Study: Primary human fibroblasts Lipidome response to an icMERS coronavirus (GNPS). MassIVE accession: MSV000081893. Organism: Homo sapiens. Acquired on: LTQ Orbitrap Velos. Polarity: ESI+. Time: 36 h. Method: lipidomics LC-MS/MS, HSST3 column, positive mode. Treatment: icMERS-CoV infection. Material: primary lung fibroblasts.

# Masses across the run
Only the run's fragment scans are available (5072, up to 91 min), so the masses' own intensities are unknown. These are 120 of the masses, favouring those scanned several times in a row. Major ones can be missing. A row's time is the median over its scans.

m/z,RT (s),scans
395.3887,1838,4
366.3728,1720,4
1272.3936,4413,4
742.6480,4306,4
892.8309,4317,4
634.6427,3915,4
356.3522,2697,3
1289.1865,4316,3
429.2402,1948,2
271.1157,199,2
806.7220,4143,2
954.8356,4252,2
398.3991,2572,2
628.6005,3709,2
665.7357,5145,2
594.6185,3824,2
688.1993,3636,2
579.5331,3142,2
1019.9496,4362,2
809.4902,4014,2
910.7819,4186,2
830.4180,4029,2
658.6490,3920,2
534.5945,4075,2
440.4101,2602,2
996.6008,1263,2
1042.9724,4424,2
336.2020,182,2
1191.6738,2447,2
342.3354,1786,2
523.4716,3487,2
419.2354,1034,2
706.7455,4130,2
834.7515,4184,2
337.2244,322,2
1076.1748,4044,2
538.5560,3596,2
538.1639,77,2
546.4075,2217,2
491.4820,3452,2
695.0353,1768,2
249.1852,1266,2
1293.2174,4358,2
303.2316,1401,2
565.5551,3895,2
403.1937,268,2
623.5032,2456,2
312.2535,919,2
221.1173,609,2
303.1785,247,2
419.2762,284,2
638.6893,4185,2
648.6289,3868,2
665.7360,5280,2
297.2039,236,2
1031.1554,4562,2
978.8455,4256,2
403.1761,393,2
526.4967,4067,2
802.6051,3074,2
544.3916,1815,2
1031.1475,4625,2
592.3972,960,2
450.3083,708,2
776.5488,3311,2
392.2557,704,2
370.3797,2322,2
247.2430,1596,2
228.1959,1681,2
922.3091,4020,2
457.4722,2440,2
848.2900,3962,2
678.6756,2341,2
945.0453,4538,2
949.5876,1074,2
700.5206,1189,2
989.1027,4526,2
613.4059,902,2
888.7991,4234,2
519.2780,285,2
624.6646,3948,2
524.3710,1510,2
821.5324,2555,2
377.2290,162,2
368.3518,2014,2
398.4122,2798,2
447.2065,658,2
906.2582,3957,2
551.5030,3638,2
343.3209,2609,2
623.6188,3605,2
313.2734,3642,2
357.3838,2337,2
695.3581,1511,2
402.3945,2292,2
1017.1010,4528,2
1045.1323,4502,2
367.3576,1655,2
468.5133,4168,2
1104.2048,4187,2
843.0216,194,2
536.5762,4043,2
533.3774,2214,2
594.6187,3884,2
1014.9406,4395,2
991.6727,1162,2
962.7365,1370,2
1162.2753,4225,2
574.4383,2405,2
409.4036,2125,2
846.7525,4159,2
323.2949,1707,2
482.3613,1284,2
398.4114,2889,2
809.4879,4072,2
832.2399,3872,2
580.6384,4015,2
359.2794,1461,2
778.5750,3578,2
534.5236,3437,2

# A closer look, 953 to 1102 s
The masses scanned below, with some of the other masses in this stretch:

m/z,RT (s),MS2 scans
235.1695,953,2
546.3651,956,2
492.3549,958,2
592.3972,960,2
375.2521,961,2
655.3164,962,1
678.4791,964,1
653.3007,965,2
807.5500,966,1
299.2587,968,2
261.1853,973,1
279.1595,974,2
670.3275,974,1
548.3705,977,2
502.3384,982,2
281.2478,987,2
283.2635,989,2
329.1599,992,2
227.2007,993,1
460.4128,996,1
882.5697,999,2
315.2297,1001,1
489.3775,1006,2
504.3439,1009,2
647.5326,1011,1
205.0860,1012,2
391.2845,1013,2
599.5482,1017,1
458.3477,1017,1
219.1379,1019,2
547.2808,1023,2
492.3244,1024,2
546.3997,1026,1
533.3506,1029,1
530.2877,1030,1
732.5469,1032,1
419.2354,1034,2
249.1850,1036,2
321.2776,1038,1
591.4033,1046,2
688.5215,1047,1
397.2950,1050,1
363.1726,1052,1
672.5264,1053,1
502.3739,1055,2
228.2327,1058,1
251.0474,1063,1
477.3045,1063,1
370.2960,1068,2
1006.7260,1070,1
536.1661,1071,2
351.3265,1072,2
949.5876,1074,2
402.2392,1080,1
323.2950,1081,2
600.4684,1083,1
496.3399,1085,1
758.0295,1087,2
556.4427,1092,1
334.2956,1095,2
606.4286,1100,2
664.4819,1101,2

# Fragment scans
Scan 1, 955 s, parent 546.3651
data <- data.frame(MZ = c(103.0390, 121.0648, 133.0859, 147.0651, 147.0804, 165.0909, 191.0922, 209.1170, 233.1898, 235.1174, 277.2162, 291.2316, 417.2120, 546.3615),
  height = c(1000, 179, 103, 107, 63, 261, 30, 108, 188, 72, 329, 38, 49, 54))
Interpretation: Ion C28H52NO9+, likely [M+NH4]+ of C28H48O9; structure open. Confidence 0.99. Class: Benzene and substituted derivatives.
Candidates for C28H48O9 [M+NH4]+, with the chance of each:
21% CC(C)(C)CC(C)(C)c1ccc(OCCOCCOCCOCCOCCOCCOCC(=O)O)cc1 (in silico)
79% none of these
Peak assignments:
546.3615 C28H52NO9+ precursor
417.2120 C20H33O9+
277.2162 C18H29O2+
235.1174 C10H19O6+
233.1898 C16H25O+
209.1170 C12H17O3+
165.0909 C10H13O2+
147.0804 C10H11O+
147.0651 C6H11O4+
133.0859 C6H13O3+
121.0648 C8H9O+
103.0390 C4H7O3+

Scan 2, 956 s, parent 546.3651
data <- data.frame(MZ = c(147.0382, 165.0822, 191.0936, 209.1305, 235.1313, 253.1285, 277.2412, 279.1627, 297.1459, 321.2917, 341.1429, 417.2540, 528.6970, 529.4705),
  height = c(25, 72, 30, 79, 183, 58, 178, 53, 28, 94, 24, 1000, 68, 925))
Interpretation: Composition C28H52NO9+; not identified further. A better scan would help confirm this. Some main peaks are unassigned, so the spectrum may be mixed.

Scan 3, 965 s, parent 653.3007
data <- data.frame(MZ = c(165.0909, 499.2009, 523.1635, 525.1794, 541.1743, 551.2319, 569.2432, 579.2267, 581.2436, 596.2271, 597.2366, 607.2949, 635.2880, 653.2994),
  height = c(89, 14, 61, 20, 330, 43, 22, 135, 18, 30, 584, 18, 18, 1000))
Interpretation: Tentative formulas, best first: C29H49O16+ 0.83. If right, neutral C29H48O16, [M+H]+. Under C29H49O16+: assigned ions: 597.2366 C25H41O16+, 579.2267 C25H39O15+, 551.2319 C24H39O14+, 541.1743 C21H33O16+, 523.1635 C21H31O15+, 165.0909 C10H13O2+. Precursor loses C4H8 to 597.2366.

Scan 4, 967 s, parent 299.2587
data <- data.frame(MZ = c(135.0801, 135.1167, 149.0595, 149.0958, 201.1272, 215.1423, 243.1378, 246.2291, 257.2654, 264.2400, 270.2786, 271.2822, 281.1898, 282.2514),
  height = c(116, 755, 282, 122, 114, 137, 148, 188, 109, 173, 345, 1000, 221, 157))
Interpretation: Composition C18H35O3+; not identified further. A better scan would help confirm this.

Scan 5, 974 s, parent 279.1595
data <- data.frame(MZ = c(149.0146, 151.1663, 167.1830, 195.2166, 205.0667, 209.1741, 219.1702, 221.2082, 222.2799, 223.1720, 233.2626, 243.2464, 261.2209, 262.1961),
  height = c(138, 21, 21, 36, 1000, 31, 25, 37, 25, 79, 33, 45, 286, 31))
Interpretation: Composition C16H23O4+; not identified further. A better scan would help confirm this. Some main peaks are unassigned, so the spectrum may be mixed.

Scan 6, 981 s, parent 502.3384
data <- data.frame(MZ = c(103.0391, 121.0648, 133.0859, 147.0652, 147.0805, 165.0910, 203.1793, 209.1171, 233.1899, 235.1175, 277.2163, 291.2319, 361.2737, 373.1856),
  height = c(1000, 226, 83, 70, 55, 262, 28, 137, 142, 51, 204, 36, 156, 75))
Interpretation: [M+NH4]+ of C26H44O8; a weak lead is CC(C)(C)CC(C)(C)c1ccc(OCCOCCOCCOCCOCCOCC(=O)O)cc1 or something close to it. Confidence 0.53. Class: Benzene and substituted derivatives.
Candidates for C26H44O8 [M+NH4]+, with the chance of each:
39% CC(C)(C)CC(C)(C)c1ccc(OCCOCCOCCOCCOCCOCC(=O)O)cc1
5% CCCCCC(C)(C)c1ccc(OCCOCCOCCOCCOCCOCC(=O)O)cc1
4% CCCCCCCCc1ccc(OCCOCCOCCOCCOCCOCC(=O)O)cc1
52% none of these
Peak assignments:
373.1856 C18H29O8+
361.2737 C23H37O3+
277.2163 C18H29O2+
235.1175 C10H19O6+
233.1899 C16H25O+
209.1171 C12H17O3+
165.0910 C10H13O2+
147.0805 C10H11O+
147.0652 C6H11O4+
133.0859 C6H13O3+
121.0648 C8H9O+
103.0391 C4H7O3+

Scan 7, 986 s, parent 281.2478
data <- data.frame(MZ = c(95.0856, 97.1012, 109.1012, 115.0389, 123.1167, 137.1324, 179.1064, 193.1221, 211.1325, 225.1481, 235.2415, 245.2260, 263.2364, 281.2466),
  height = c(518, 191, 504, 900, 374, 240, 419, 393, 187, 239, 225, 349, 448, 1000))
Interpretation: Composition C18H33O2+; not identified further. Confidence 0.94.
Peak assignments:
281.2466 C18H33O2+ precursor
263.2364 C18H31O+ (loss of H2O)
245.2260 C18H29+ (loss of 2 H2O)
235.2415 C17H31+ (loss of CH2O2)
137.1324 C10H17+
123.1167 C9H15+
109.1012 C8H13+
97.1012 C7H13+
95.0856 C7H11+

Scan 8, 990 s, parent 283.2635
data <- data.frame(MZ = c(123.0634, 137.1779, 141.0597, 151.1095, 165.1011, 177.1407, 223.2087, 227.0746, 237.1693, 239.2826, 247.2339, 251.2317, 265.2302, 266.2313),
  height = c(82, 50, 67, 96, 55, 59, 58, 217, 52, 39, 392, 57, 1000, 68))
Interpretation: Ion formula probably C18H35O2+. Some main peaks are unassigned, so the spectrum may be mixed.

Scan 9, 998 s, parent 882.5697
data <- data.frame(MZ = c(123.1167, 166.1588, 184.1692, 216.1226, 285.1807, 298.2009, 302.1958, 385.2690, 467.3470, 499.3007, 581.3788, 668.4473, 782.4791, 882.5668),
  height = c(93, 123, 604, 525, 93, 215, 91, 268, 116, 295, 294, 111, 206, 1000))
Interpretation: Small ions: 166.1588 C11H20N+, 123.1167 C9H15+.

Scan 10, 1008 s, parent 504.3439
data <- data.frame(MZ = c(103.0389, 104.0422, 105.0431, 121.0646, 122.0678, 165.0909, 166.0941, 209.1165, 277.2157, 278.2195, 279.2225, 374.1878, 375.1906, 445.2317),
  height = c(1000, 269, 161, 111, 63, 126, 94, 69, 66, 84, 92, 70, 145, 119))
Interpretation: Small ions: 103.0389 C4H7O3+.

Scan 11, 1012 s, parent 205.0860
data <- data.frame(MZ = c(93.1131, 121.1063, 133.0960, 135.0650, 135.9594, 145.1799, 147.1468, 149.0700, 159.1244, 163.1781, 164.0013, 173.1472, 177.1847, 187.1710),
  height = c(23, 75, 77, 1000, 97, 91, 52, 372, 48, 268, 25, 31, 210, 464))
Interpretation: Ion formula probably C12H13O3+. A better scan would help confirm this. Some main peaks are unassigned, so the spectrum may be mixed.

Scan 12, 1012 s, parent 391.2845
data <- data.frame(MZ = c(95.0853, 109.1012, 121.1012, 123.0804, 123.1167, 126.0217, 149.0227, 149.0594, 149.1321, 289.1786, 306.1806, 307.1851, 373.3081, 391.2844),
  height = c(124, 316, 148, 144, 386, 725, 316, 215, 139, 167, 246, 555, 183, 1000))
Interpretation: Ion formula probably C24H39O4+. Confidence 0.59.
Peak assignments:
391.2844 C24H39O4+ precursor
306.1806 C18H26O4+•
289.1786 C18H25O3+
149.1321 C11H17+
149.0594 C9H9O2+
149.0227 C8H5O3+
123.1167 C9H15+
123.0804 C8H11O+
121.1012 C9H13+
109.1012 C8H13+
95.0853 C7H11+

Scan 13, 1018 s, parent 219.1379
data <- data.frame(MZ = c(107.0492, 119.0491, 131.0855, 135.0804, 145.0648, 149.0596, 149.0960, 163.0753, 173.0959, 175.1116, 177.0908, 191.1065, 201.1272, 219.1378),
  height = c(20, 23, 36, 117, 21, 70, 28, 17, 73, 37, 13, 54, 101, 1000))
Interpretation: Composition C14H19O2+; not identified further. Confidence 0.99.
Peak assignments:
219.1378 C14H19O2+ precursor
201.1272 C14H17O+ (loss of H2O)
191.1065 C12H15O2+ (loss of C2H4)
177.0908 C11H13O2+ (loss of C3H6)
175.1116 C12H15O+ (loss of C2H4O)
173.0959 C12H13O+ (loss of C2H6O)
163.0753 C10H11O2+ (loss of C4H8)
149.0960 C10H13O+ (loss of C4H6O)
149.0596 C9H9O2+ (loss of C5H10)
145.0648 C10H9O+ (loss of C4H10O)
135.0804 C9H11O+ (loss of C5H8O)
131.0855 C10H11+ (loss of C4H8O2)
119.0491 C8H7O+
107.0492 C7H7O+

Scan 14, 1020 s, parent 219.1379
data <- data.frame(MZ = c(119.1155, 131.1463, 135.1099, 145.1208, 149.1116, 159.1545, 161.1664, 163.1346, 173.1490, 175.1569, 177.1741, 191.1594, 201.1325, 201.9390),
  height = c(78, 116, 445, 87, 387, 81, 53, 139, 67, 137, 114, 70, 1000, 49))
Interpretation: Composition C14H19O2+; not identified further. A better scan would help confirm this. Some main peaks are unassigned, so the spectrum may be mixed.

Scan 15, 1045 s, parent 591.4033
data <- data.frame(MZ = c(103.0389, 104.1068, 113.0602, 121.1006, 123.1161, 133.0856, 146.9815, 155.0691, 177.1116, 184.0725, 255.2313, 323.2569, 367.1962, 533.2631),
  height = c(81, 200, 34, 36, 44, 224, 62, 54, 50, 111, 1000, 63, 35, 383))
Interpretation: Small ions: 104.1068 C5H14NO+, 103.0389 C4H7O3+. Possible markers: 104.1068 (choline).

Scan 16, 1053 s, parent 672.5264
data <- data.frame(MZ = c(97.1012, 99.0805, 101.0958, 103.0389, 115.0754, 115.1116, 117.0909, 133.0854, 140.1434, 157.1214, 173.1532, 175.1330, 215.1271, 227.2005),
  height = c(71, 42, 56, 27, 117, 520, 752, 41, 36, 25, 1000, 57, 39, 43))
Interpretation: Ion C34H74NO11+, likely [M+NH4]+ of C34H70O11; structure open. Confidence 0.93. Class: Organooxygen compounds.
Candidates for C34H70O11 [M+NH4]+, with the chance of each:
15% CCCCOC(C)COC(C)COC(C)COC(C)COC(C)COC(C)COC(C)COC(C)COC(C)COC(C)CO
12% CCCCOCC(C)OCC(C)OCC(C)OCC(C)OCC(C)OCC(C)OCC(C)OCC(C)OCC(C)OCC(C)O (in silico)
73% none of these
Peak assignments:
227.2005 C14H27O2+
175.1330 C9H19O3+
173.1532 C10H21O2+
133.0854 C6H13O3+
117.0909 C6H13O2+
115.1116 C7H15O+
115.0754 C6H11O2+
101.0958 C6H13O+
99.0805 C6H11O+
97.1012 C7H13+

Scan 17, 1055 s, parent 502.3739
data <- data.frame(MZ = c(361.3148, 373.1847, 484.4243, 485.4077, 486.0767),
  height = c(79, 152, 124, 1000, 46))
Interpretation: Composition C27H52NO7+; not identified further. A better scan would help confirm this. Some main peaks are unassigned, so the spectrum may be mixed.

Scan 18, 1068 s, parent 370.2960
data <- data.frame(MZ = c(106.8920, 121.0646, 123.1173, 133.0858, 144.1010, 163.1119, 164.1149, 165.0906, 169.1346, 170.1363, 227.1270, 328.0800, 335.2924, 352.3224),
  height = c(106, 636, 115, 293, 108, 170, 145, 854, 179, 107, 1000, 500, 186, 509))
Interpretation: Tentative formulas, best first: C21H40NO4+ 0.60. Under C21H40NO4+: assigned product ions: 227.1270 C12H19O4+, 165.0906 C10H13O2+, 163.1119 C11H15O+, 123.1173 C9H15+, 121.0646 C8H9O+.

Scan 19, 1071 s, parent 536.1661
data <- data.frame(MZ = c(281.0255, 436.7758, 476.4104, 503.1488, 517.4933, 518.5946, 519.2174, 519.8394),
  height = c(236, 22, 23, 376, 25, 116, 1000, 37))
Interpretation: Likely siloxane background ion. A better scan would help confirm this. Confidence 0.93.

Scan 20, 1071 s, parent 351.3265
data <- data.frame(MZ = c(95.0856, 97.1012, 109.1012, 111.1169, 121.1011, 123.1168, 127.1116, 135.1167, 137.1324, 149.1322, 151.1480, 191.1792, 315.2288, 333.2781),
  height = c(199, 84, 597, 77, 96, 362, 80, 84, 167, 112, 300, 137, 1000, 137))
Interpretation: Ion C23H43O2+, likely [M+H]+ of C23H42O2; structure open. Confidence 0.81.
Peak assignments:
191.1792 C14H23+
151.1480 C11H19+
149.1322 C11H17+
137.1324 C10H17+
135.1167 C10H15+
127.1116 C8H15O+
123.1168 C9H15+
121.1011 C9H13+
111.1169 C8H15+
109.1012 C8H13+
97.1012 C7H13+
95.0856 C7H11+

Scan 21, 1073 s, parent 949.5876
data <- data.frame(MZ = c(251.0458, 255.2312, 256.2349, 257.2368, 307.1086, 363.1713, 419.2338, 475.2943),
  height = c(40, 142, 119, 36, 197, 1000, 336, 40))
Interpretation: Ion formula probably C56H87O8P2+. Confidence 0.83.
Peak assignments:
255.2312 C16H31O2+

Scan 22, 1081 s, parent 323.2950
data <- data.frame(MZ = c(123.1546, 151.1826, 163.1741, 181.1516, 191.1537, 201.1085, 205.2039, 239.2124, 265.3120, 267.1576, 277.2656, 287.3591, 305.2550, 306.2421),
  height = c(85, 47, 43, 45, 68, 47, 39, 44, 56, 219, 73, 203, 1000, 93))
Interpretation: Composition C21H39O2+; not identified further. A better scan would help confirm this. Some main peaks are unassigned, so the spectrum may be mixed.

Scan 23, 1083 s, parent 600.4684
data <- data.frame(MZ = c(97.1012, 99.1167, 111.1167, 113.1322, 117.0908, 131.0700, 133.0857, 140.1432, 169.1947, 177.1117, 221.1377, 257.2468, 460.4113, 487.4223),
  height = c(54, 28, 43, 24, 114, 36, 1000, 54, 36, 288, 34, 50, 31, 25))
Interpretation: Composition C30H66NO10+; not identified further. Confidence 1.00.
Peak assignments:
257.2468 C16H33O2+
177.1117 C8H17O4+
133.0857 C6H13O3+
117.0908 C6H13O2+
111.1167 C8H15+
97.1012 C7H13+

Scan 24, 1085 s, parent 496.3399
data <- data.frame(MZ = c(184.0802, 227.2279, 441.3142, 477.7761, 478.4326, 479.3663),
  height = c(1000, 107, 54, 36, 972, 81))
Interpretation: Composition C24H51NO7P+; not identified further. A better scan would help confirm this. Some main peaks are unassigned, so the spectrum may be mixed.

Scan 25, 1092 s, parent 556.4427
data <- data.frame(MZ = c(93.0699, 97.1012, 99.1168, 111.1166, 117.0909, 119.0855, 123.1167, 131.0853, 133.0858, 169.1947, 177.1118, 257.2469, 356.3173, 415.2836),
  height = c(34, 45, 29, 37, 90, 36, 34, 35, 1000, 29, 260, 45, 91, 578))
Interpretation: [M+NH4]+ of C28H58O9; probably Octaethylene glycol monododecyl ether, CCCCCCCCCCCCOCCOCCOCCOCCOCCOCCOCCOCCO or a near isomer. Confidence 0.70.
Peak assignments:
257.2469 C16H33O2+
177.1118 C8H17O4+
133.0858 C6H13O3+
117.0909 C6H13O2+
97.1012 C7H13+

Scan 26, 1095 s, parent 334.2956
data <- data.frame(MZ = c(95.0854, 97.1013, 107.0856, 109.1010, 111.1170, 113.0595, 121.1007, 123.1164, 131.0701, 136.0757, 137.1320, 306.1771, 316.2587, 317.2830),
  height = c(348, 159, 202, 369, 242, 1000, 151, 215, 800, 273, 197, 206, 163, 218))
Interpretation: Ion formula probably C18H40NO4+. A better scan would help confirm this. Confidence 0.73.
Peak assignments:
137.1320 C10H17+
131.0701 C6H11O3+
123.1164 C9H15+
121.1007 C9H13+
113.0595 C6H9O2+
111.1170 C8H15+
109.1010 C8H13+
107.0856 C8H11+
97.1013 C7H13+
95.0854 C7H11+

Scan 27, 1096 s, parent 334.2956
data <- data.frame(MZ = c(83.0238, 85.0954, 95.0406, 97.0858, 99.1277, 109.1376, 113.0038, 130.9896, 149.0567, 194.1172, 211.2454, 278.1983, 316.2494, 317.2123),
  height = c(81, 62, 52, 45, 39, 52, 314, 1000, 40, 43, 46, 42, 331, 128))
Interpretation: Ion formula probably C18H40NO4+. A better scan would help confirm this. Some main peaks are unassigned, so the spectrum may be mixed.

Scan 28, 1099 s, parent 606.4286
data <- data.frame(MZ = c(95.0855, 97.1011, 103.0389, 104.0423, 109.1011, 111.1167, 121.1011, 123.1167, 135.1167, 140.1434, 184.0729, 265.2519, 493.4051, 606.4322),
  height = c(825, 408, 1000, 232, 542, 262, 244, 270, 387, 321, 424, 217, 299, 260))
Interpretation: Small ions: 140.1434 C9H18N+, 135.1167 C10H15+, 123.1167 C9H15+, 121.1011 C9H13+, 111.1167 C8H15+, 109.1011 C8H13+, 103.0389 C4H7O3+, 97.1011 C7H13+, 95.0855 C7H11+.

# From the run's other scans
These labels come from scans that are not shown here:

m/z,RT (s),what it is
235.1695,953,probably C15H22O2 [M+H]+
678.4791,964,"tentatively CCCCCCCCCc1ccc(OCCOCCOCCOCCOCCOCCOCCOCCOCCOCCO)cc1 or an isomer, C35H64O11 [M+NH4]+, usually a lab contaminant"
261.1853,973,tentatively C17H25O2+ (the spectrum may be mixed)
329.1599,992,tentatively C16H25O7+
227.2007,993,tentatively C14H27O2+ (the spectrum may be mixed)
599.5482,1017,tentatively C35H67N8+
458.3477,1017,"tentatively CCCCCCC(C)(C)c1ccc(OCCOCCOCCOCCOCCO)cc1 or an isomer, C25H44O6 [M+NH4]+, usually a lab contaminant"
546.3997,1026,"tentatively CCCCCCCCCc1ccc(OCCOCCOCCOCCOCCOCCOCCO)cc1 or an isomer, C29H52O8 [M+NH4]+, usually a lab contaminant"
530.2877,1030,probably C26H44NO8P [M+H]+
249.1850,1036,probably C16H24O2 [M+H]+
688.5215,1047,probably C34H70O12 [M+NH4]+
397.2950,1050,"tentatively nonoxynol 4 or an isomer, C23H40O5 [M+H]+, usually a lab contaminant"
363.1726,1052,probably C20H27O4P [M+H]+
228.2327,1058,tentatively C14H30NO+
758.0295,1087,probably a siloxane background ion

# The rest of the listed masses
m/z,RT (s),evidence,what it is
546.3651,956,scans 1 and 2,"probably C28H48O9 [M+NH4]+, in a PEG-type series, so probably a contaminant"
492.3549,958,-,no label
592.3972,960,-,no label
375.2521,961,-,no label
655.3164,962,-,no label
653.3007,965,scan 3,no label
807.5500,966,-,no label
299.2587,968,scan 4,probably C18H35O3+
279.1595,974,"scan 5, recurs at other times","probably C16H23O4+ (the spectrum may be mixed) (perhaps background, or a peak's tail)"
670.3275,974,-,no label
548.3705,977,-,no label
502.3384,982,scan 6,"tentatively CC(C)(C)CC(C)(C)c1ccc(OCCOCCOCCOCCOCCOCC(=O)O)cc1 or an isomer, C26H44O8 [M+NH4]+, usually a lab contaminant"
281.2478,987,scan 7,C18H33O2+
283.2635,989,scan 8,tentatively C18H35O2+ (the spectrum may be mixed)
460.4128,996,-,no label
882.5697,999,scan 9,no label
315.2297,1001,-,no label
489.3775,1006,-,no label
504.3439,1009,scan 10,no label
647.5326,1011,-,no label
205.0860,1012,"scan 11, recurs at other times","tentatively C12H13O3+ (the spectrum may be mixed) (perhaps background, or a peak's tail)"
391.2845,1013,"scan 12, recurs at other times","tentatively C24H39O4+ (perhaps background, or a peak's tail)"
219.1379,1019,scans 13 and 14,C14H19O2+
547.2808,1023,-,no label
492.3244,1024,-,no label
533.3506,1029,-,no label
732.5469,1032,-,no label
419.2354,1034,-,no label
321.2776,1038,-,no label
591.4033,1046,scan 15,no label
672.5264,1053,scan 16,probably C34H70O11 [M+NH4]+
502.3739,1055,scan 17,probably C27H52NO7+ (the spectrum may be mixed)
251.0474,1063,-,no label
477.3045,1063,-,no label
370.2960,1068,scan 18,no label
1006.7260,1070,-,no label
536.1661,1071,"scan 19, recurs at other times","probably a siloxane background ion (perhaps background, or a peak's tail)"
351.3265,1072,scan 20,probably C23H42O2 [M+H]+
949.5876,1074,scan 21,tentatively C56H87O8P2+
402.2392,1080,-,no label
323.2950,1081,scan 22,probably C21H39O2+ (the spectrum may be mixed)
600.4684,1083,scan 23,C30H66NO10+
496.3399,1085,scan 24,probably C24H51NO7P+ (the spectrum may be mixed)
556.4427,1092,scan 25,"likely Octaethylene glycol monododecyl ether or an isomer, C28H58O9 [M+NH4]+, usually a lab contaminant"
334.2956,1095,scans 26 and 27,tentatively C18H40NO4+
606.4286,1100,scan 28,no label
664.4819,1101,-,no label